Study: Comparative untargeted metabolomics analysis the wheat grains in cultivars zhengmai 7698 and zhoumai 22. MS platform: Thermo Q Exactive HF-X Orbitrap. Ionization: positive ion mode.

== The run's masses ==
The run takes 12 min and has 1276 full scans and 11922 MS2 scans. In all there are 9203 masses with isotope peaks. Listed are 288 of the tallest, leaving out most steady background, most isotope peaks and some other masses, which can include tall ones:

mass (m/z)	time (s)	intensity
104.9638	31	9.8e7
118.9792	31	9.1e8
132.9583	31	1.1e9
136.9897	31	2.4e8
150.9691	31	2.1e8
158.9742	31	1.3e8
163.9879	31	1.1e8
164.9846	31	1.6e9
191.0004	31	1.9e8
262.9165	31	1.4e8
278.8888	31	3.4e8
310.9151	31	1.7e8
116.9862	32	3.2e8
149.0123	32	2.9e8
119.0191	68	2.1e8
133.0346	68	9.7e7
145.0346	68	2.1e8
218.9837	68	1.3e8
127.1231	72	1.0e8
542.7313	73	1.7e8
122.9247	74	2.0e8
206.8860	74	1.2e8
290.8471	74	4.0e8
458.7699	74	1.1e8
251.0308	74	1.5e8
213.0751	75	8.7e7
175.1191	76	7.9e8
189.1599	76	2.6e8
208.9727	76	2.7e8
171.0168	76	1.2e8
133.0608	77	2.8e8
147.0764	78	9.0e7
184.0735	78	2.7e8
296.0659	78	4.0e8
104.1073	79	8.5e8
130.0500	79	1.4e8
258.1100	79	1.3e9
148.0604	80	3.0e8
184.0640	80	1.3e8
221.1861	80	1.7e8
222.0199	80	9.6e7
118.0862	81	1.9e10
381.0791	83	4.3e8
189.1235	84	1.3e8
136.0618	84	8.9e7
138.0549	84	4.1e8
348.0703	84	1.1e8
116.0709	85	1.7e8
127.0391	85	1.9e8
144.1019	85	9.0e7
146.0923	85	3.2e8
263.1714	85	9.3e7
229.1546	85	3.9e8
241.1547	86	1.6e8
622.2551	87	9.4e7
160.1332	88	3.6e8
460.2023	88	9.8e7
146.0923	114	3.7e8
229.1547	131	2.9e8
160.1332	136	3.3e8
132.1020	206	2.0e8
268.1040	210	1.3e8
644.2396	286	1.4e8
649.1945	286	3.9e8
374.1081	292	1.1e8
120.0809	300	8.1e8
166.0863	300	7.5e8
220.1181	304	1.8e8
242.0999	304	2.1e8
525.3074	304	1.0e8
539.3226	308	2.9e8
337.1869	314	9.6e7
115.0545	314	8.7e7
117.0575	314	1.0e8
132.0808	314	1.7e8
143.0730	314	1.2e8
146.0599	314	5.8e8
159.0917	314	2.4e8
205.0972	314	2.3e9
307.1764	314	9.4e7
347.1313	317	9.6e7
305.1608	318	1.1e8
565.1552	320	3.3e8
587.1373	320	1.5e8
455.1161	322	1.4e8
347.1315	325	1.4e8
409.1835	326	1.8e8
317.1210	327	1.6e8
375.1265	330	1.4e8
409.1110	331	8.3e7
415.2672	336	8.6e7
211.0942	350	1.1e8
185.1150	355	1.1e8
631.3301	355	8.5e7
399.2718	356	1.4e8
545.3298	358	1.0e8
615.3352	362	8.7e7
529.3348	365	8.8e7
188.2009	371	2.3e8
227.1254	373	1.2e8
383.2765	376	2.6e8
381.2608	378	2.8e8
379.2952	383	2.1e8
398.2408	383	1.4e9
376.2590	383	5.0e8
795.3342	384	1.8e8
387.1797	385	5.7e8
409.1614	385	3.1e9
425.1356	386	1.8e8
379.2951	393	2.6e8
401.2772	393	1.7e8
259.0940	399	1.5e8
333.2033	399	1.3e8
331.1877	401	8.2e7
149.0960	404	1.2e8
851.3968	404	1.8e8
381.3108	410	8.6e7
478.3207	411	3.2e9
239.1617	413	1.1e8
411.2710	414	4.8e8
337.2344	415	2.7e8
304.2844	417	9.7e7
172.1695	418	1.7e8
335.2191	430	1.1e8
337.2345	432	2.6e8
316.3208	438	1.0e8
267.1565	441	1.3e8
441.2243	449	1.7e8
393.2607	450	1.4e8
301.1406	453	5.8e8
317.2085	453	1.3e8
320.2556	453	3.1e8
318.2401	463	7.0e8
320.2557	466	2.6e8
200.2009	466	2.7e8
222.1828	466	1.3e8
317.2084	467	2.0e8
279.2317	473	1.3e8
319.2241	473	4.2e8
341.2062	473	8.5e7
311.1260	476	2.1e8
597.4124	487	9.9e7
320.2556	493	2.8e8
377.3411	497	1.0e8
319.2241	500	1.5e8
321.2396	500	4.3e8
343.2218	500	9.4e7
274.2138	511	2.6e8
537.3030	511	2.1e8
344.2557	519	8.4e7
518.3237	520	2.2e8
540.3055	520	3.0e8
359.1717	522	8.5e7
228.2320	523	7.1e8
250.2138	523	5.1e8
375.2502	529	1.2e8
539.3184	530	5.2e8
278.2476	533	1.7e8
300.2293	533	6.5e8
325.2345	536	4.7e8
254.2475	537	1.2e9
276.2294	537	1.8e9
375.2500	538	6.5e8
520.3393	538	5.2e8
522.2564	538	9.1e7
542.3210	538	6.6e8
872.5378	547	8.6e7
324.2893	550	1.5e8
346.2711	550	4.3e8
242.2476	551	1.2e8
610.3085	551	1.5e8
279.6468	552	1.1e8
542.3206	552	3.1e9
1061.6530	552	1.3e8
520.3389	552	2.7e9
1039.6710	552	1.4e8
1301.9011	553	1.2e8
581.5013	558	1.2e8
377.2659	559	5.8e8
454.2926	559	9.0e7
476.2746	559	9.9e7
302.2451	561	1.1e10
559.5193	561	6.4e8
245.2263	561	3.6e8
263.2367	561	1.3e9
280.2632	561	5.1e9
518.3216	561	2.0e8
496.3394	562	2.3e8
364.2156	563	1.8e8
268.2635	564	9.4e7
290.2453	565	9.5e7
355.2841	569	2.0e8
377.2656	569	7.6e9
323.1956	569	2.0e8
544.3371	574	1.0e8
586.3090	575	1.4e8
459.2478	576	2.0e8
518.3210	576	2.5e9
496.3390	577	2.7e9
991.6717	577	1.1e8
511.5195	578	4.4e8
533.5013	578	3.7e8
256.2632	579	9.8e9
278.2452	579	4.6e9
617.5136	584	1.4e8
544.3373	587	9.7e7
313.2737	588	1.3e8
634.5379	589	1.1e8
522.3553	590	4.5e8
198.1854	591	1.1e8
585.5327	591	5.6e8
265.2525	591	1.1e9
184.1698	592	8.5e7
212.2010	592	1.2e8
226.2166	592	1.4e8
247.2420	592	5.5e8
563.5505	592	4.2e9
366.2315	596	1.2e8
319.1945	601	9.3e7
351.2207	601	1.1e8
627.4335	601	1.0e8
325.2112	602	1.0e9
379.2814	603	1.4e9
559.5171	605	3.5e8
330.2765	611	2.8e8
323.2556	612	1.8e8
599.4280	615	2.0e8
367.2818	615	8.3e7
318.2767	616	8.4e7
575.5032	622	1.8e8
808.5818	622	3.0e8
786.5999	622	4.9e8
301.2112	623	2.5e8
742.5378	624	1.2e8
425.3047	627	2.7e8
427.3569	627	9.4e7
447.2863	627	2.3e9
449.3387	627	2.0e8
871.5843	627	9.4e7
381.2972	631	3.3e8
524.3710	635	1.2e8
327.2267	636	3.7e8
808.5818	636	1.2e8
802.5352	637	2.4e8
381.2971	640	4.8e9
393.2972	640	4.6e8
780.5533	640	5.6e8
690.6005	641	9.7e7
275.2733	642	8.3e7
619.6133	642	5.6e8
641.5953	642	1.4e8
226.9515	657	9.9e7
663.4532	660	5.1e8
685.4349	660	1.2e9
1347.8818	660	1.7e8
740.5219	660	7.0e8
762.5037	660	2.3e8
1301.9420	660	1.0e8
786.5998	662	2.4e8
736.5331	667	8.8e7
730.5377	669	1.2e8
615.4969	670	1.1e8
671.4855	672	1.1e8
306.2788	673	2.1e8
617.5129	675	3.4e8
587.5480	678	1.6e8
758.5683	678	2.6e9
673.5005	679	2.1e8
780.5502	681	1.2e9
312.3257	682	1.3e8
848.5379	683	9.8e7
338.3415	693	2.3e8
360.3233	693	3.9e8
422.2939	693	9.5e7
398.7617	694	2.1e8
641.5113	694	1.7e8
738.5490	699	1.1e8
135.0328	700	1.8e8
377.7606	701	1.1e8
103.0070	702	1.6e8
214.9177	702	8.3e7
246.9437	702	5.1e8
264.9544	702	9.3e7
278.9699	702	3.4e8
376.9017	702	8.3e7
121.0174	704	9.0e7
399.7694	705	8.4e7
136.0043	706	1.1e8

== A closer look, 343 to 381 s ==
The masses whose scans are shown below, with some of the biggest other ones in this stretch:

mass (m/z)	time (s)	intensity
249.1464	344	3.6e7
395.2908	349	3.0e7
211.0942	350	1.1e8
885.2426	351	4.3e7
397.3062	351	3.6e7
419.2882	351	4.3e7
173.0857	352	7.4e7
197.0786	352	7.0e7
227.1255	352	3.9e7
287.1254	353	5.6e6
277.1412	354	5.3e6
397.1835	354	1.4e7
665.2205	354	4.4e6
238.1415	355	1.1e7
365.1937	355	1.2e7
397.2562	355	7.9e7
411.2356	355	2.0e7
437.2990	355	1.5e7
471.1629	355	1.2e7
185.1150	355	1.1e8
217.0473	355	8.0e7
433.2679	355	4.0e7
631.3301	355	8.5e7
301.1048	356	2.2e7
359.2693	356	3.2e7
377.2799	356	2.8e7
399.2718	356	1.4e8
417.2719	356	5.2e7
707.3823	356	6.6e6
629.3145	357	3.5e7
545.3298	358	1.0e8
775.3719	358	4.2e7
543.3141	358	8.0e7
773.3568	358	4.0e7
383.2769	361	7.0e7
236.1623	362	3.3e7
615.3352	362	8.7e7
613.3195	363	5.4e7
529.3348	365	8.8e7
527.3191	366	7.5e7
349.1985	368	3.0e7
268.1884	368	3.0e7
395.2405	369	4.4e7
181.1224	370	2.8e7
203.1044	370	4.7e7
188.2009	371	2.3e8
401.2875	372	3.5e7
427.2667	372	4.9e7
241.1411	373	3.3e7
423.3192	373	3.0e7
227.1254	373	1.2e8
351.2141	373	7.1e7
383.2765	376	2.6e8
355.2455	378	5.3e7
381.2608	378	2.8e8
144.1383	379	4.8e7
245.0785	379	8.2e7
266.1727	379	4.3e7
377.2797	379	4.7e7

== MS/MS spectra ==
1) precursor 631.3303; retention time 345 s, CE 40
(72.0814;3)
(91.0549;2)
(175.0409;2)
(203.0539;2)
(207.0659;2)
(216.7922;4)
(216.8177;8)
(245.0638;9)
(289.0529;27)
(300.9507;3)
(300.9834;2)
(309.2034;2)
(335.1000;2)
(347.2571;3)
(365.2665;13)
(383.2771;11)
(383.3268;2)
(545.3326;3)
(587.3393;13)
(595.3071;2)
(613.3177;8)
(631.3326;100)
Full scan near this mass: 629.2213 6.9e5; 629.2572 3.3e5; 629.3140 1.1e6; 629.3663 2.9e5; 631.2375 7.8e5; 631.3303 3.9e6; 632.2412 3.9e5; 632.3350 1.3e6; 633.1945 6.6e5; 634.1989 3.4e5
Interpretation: Mass differences fit C3H2O3 to 545.3326. Ion C29H52NaO13+, likely [M+Na]+ of C29H52O13; structure open.

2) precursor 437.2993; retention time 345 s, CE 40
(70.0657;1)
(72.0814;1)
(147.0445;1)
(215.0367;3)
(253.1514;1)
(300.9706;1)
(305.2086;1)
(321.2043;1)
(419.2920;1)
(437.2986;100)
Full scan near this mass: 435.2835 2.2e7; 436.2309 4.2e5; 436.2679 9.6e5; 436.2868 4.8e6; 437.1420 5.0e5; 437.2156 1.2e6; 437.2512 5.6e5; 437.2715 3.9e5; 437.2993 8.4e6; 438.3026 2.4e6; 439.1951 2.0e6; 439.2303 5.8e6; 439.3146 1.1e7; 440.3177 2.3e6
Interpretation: Low-mass fragments fit 72.0814 C4H10N+, 70.0657 C4H8N+. Commonly read as 70.0657 (proline immonium), though other structures fit.

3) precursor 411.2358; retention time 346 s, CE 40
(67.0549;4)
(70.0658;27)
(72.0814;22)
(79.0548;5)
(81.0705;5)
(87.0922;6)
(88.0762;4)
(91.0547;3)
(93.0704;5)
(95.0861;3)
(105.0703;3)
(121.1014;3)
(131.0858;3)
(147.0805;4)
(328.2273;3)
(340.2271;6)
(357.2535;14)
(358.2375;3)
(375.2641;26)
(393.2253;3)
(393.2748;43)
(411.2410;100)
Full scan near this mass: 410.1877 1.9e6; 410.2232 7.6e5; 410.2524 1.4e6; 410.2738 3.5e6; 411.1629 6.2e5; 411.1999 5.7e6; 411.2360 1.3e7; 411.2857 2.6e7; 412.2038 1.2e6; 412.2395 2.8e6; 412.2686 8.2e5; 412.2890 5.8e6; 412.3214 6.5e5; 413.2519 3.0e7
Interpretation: Low-mass fragments fit 87.0922 C4H11N2+, 81.0705 C6H9+, 79.0548 C6H7+, 72.0814 C4H10N+, 70.0658 C4H8N+. Commonly read as 70.0658 (proline immonium), though other structures fit. The spectrum may be mixed.

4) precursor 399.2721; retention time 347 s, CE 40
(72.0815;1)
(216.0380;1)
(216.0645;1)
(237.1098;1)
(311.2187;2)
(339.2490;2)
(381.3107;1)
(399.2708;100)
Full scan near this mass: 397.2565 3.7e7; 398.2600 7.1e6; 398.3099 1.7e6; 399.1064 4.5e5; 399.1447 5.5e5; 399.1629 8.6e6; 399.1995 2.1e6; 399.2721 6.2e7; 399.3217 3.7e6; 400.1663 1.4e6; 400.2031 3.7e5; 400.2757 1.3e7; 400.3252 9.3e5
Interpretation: Best ion formula, uncertain: C20H40NaO6+. This scan alone may not settle the call.

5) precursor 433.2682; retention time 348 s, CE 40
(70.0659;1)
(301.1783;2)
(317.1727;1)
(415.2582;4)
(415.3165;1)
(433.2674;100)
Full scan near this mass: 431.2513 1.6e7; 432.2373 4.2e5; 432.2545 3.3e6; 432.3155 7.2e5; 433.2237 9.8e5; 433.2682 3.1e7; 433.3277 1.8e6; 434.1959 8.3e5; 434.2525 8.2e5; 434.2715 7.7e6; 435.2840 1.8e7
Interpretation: Mass differences fit H2O to 415.2582. Best ion formula, uncertain: C22H38N2NaO5+. This ion alone may not settle the call.

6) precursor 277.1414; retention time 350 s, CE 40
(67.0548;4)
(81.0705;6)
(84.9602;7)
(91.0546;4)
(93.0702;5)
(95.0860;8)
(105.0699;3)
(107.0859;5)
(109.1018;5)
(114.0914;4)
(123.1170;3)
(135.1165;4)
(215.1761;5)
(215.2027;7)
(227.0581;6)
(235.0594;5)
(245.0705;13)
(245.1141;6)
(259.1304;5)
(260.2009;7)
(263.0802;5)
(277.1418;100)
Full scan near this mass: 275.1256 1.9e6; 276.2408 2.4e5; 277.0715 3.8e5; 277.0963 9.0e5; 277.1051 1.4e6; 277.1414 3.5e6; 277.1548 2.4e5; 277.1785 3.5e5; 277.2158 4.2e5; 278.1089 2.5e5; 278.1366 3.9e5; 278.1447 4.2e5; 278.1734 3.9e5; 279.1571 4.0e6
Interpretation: Composition C14H22NaO4+; not identified further. This scan alone may not settle the call. The spectrum may be mixed.

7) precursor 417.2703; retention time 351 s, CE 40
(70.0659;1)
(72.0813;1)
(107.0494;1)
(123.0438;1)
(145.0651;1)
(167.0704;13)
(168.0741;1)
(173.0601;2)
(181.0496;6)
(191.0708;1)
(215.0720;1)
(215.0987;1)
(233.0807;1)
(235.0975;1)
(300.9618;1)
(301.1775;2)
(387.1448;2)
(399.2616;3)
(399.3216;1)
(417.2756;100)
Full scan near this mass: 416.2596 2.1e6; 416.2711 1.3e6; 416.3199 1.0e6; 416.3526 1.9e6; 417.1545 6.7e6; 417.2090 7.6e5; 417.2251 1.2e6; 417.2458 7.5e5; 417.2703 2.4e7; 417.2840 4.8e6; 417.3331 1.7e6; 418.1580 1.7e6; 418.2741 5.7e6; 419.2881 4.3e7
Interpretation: Mass differences fit H2O to 399.2616. Low-mass fragments fit 107.0494 C7H7O+, 70.0659 C4H8N+.

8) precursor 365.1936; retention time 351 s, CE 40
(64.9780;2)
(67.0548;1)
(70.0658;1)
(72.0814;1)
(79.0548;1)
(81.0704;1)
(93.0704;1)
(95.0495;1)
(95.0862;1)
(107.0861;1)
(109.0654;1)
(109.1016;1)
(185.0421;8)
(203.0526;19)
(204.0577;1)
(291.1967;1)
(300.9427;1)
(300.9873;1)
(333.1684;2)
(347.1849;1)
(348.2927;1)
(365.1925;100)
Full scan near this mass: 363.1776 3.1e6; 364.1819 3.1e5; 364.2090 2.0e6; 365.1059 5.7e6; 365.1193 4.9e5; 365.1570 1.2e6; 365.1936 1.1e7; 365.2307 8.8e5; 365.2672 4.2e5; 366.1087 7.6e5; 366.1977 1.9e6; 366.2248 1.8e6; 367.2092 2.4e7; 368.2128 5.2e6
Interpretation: Ion C18H30NaO6+, likely [M+Na]+ of C18H30O6; structure open.

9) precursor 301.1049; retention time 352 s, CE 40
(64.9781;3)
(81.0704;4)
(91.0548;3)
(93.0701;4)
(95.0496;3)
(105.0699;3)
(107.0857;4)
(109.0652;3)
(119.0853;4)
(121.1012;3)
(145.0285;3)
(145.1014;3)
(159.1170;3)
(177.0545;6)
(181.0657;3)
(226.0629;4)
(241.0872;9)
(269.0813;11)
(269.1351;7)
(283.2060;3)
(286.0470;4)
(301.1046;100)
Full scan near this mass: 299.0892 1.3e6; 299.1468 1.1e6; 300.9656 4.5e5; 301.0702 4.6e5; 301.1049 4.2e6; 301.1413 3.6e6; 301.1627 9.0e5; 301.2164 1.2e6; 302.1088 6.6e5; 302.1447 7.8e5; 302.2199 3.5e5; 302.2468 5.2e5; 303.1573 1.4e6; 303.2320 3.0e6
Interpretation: Best ion formula, uncertain: C15H18NaO5+. This scan alone may not settle the call. The spectrum may be mixed.

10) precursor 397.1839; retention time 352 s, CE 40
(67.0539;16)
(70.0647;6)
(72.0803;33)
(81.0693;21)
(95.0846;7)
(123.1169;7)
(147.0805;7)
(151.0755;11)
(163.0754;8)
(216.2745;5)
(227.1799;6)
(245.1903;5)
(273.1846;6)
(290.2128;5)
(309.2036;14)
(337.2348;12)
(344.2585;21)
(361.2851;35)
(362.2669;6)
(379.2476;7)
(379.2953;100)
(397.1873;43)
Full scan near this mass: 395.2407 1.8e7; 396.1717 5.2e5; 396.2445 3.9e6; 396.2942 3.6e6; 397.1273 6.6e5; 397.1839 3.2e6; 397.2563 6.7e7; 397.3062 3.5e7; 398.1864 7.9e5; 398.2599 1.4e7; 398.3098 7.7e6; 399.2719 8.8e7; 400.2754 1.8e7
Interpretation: Low-mass fragments fit 123.1169 C9H15+, 72.0803 C4H10N+, 70.0647 C4H8N+, 67.0539 C5H7+. The spectrum may be mixed.

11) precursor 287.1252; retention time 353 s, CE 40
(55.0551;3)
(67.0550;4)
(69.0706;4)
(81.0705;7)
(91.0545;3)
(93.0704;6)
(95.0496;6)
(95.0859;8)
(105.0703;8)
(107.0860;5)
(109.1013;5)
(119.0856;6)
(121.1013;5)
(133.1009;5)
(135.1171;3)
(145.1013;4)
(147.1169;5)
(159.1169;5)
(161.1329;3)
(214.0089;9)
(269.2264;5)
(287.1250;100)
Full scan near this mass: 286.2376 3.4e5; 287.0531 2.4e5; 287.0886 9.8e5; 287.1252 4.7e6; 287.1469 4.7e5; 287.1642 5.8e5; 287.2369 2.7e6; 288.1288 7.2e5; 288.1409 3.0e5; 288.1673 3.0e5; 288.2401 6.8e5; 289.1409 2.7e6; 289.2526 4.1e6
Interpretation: Ion C15H20NaO4+, likely [M+Na]+ of C15H20O4; structure open. The spectrum may be mixed.

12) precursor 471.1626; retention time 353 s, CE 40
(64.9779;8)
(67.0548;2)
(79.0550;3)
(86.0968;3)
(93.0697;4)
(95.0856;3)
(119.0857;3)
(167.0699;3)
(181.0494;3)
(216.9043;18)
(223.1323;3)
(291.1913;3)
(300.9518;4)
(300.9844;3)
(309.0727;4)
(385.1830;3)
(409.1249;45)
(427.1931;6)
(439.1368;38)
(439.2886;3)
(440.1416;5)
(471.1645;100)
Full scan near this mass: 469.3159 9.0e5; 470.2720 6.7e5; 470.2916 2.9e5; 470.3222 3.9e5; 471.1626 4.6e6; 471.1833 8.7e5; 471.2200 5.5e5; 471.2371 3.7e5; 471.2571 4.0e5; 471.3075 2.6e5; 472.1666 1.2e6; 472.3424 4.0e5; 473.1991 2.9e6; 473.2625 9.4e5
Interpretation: Mass differences fit CH4O to 439.1368. Best ion formula, uncertain: C23H28NaO9+.

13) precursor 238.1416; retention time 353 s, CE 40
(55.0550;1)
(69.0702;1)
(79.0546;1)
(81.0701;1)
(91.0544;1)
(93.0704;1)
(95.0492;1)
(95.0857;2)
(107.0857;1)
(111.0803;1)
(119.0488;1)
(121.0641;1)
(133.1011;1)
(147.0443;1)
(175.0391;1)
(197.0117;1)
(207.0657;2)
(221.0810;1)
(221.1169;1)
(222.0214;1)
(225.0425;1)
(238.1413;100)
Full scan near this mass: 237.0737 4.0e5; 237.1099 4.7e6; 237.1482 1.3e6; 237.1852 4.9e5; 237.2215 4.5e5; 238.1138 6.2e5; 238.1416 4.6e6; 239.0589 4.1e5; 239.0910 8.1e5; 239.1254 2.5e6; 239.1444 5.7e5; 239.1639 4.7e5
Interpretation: Low-mass fragments fit 95.0857 C7H11+, 81.0701 C6H9+, 69.0702 C5H9+, 55.0550 C4H7+.

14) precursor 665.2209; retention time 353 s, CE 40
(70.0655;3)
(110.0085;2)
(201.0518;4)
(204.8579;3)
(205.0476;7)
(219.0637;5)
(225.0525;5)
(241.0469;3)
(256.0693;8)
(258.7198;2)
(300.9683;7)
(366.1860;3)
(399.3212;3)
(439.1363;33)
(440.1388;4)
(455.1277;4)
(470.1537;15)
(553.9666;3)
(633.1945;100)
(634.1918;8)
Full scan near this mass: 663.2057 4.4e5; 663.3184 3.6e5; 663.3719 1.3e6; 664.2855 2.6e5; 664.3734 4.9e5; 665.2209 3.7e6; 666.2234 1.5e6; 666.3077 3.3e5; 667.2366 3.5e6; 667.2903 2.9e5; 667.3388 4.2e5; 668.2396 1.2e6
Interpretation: Ion C33H38NaO13+, likely [M+Na]+ of C33H38O13; structure open. This scan alone may not settle the call.

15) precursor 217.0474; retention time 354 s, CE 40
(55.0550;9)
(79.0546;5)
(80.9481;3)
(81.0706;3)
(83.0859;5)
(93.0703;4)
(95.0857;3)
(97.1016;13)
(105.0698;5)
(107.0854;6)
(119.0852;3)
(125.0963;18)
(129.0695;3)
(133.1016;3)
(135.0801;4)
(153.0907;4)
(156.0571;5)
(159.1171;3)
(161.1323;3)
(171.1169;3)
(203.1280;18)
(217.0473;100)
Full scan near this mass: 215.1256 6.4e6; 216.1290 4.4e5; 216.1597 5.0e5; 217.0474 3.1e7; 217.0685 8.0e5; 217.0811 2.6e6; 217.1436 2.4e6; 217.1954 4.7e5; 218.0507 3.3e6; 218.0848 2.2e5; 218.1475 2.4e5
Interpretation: Ion C10H10NaO4+, likely [M+Na]+ of C10H10O4; structure open.

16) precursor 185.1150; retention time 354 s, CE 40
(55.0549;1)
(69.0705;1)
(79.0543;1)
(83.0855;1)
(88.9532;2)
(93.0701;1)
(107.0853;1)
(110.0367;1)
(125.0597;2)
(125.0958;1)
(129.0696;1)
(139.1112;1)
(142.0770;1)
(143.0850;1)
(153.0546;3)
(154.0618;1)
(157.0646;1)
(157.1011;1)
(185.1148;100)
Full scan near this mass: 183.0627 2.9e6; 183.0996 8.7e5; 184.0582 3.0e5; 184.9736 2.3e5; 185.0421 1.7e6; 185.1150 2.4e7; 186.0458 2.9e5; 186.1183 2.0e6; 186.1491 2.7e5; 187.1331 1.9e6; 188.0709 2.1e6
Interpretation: Low-mass fragments fit 107.0853 C8H11+.

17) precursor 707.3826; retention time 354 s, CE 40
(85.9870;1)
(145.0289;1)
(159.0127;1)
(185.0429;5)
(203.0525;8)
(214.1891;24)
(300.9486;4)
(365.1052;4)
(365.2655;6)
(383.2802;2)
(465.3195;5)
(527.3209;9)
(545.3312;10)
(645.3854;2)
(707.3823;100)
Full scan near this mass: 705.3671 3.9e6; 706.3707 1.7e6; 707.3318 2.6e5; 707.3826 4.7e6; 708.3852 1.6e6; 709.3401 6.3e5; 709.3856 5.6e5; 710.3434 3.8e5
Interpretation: Mass differences fit C6H10O5 to 545.3312, C6H12O6 to 527.3209.

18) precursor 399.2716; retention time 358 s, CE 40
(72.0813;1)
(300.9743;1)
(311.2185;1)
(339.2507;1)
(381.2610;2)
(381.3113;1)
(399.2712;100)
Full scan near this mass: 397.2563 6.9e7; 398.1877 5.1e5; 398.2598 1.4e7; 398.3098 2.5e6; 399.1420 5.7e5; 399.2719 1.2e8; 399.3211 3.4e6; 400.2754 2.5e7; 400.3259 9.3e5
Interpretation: Mass differences fit H2O to 381.2610, C2H4O2 to 339.2507. Best ion formula, uncertain: C20H40NaO6+. This scan alone may not settle the call.

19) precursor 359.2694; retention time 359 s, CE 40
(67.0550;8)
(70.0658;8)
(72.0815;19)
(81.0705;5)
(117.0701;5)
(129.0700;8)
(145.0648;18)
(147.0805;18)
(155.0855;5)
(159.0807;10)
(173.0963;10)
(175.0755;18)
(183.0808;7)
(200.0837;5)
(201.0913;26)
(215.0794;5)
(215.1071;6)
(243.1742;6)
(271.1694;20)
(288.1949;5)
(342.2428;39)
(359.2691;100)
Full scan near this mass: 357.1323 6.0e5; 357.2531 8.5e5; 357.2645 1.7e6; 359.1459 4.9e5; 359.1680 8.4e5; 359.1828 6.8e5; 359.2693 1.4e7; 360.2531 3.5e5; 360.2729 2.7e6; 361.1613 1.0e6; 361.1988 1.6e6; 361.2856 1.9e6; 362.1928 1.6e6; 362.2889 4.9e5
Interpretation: Best ion formula, uncertain: C22H35N2O2+.

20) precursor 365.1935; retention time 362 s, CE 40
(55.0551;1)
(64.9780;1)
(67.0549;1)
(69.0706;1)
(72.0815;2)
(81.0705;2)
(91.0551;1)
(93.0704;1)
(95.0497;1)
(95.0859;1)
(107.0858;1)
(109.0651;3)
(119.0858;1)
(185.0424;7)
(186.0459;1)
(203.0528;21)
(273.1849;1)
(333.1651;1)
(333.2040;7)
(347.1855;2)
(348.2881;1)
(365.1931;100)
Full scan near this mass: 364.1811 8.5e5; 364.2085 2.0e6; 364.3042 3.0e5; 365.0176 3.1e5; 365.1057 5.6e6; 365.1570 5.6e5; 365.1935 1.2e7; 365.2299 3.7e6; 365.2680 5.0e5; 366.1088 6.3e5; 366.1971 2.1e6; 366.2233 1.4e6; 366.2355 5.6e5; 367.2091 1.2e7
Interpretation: Ion C18H30NaO6+, likely [M+Na]+ of C18H30O6; structure open. The spectrum may be mixed.

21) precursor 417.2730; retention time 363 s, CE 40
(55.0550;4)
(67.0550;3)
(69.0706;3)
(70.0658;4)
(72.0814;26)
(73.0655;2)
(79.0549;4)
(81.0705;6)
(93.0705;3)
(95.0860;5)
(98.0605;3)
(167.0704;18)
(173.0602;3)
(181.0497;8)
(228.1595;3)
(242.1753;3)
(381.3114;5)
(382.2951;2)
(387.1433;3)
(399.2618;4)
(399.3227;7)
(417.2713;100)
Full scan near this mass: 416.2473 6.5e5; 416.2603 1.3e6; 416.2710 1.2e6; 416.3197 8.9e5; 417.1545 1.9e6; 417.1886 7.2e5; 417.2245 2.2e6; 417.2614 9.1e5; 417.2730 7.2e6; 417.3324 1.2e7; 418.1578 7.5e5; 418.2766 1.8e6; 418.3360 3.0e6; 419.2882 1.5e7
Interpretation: Composition C22H38N2NaO4+; not identified further. This ion alone may not settle the call.

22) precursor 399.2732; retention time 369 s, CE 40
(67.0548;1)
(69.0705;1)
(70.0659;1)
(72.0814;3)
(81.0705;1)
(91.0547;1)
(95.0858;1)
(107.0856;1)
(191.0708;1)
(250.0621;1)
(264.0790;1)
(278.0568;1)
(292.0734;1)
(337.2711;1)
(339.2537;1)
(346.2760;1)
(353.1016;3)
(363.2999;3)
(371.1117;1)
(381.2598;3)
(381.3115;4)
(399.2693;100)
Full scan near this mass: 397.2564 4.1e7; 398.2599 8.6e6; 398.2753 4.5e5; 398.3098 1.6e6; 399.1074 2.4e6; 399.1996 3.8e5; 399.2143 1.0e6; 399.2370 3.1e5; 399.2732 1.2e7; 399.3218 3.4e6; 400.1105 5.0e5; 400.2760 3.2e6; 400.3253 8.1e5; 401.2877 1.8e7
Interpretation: Mass differences fit C2H4O2 to 339.2537. Low-mass fragments fit 95.0858 C7H11+, 81.0705 C6H9+, 72.0814 C4H10N+, 70.0659 C4H8N+, 67.0548 C5H7+. Commonly read as 70.0659 (proline immonium), though other structures fit.

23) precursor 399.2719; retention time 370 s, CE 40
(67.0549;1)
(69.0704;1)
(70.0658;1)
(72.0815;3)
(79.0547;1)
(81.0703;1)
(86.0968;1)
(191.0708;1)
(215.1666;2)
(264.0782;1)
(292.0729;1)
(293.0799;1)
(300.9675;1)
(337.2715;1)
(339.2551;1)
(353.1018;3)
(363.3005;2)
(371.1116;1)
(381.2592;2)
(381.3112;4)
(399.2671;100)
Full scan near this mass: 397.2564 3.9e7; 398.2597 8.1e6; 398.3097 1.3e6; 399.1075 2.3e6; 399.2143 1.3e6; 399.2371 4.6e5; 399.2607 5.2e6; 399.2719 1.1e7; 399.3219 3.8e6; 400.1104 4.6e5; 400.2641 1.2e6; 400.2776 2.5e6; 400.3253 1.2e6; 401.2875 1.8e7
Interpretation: Low-mass fragments fit 81.0703 C6H9+, 79.0547 C6H7+, 72.0815 C4H10N+, 70.0658 C4H8N+, 67.0549 C5H7+. Commonly read as 70.0658 (proline immonium), though other structures fit. The spectrum may be mixed.

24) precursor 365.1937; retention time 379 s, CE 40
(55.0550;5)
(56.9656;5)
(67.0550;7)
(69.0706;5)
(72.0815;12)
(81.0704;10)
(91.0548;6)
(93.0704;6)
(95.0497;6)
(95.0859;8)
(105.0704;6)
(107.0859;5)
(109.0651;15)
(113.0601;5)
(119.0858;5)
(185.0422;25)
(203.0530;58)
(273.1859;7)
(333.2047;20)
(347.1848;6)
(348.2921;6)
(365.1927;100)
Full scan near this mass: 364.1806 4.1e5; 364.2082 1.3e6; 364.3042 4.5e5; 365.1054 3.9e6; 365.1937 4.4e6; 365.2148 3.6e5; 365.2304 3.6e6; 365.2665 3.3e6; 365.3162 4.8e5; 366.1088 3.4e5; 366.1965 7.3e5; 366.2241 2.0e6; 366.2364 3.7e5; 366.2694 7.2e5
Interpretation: Ion C18H30NaO6+, likely [M+Na]+ of C18H30O6; structure open. The spectrum may be mixed.

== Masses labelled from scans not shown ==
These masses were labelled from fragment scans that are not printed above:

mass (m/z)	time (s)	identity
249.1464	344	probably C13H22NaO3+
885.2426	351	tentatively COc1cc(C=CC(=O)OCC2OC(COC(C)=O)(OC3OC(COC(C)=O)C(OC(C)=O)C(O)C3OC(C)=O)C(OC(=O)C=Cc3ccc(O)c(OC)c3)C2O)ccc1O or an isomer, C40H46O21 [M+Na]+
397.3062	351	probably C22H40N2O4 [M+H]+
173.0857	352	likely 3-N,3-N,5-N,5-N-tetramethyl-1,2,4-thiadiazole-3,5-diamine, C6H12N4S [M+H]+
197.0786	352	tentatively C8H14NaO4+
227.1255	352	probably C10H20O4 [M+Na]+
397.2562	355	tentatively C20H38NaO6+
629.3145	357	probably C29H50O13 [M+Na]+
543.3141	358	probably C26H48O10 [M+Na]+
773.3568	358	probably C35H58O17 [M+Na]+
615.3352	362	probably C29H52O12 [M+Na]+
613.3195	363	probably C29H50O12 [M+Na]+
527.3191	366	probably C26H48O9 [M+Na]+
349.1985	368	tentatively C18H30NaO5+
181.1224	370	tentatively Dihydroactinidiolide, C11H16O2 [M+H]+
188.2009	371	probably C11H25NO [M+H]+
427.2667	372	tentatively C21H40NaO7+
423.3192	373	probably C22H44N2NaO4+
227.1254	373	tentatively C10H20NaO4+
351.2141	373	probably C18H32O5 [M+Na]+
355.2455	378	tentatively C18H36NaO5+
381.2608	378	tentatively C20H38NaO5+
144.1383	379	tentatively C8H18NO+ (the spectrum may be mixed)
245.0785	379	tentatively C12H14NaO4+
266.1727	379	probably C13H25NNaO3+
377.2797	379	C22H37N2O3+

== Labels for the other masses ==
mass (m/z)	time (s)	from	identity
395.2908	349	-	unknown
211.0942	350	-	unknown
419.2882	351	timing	probably [M+Na]+ of the molecule that gives 397.3062 (C22H40N2O4)
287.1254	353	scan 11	probably C15H20O4 [M+Na]+ (the spectrum may be mixed)
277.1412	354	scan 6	probably C14H22NaO4+ (the spectrum may be mixed)
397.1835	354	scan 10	unknown
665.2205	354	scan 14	probably C33H38O13 [M+Na]+
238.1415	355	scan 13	unknown
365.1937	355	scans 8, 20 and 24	probably C18H30O6 [M+Na]+
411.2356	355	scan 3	unknown
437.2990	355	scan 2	unknown
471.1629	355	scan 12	tentatively C23H28NaO9+
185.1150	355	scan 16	unknown
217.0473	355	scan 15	probably C10H10O4 [M+Na]+
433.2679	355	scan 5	tentatively C22H38N2NaO5+
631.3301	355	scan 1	probably C29H52O13 [M+Na]+
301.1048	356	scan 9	tentatively C15H18NaO5+ (the spectrum may be mixed)
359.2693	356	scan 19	tentatively C22H35N2O2+
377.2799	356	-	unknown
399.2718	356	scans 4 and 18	tentatively C20H40NaO6+
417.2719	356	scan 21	probably C22H38N2NaO4+
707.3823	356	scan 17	unknown
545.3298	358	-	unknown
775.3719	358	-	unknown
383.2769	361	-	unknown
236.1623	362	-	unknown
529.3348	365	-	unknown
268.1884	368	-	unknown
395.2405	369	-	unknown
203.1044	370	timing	probably [M+Na]+ of the molecule that gives 181.1224 (tentatively Dihydroactinidiolide)
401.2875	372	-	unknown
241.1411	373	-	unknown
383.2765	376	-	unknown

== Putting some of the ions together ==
- At 351 s, 2 masses probably come from one molecule, C22H40N2O4: 397.3062 [M+H]+ and 419.2882 [M+Na]+.
- At 370 s, 2 masses probably come from one molecule, tentatively Dihydroactinidiolide (C11H16O2): 181.1224 [M+H]+ and 203.1044 [M+Na]+.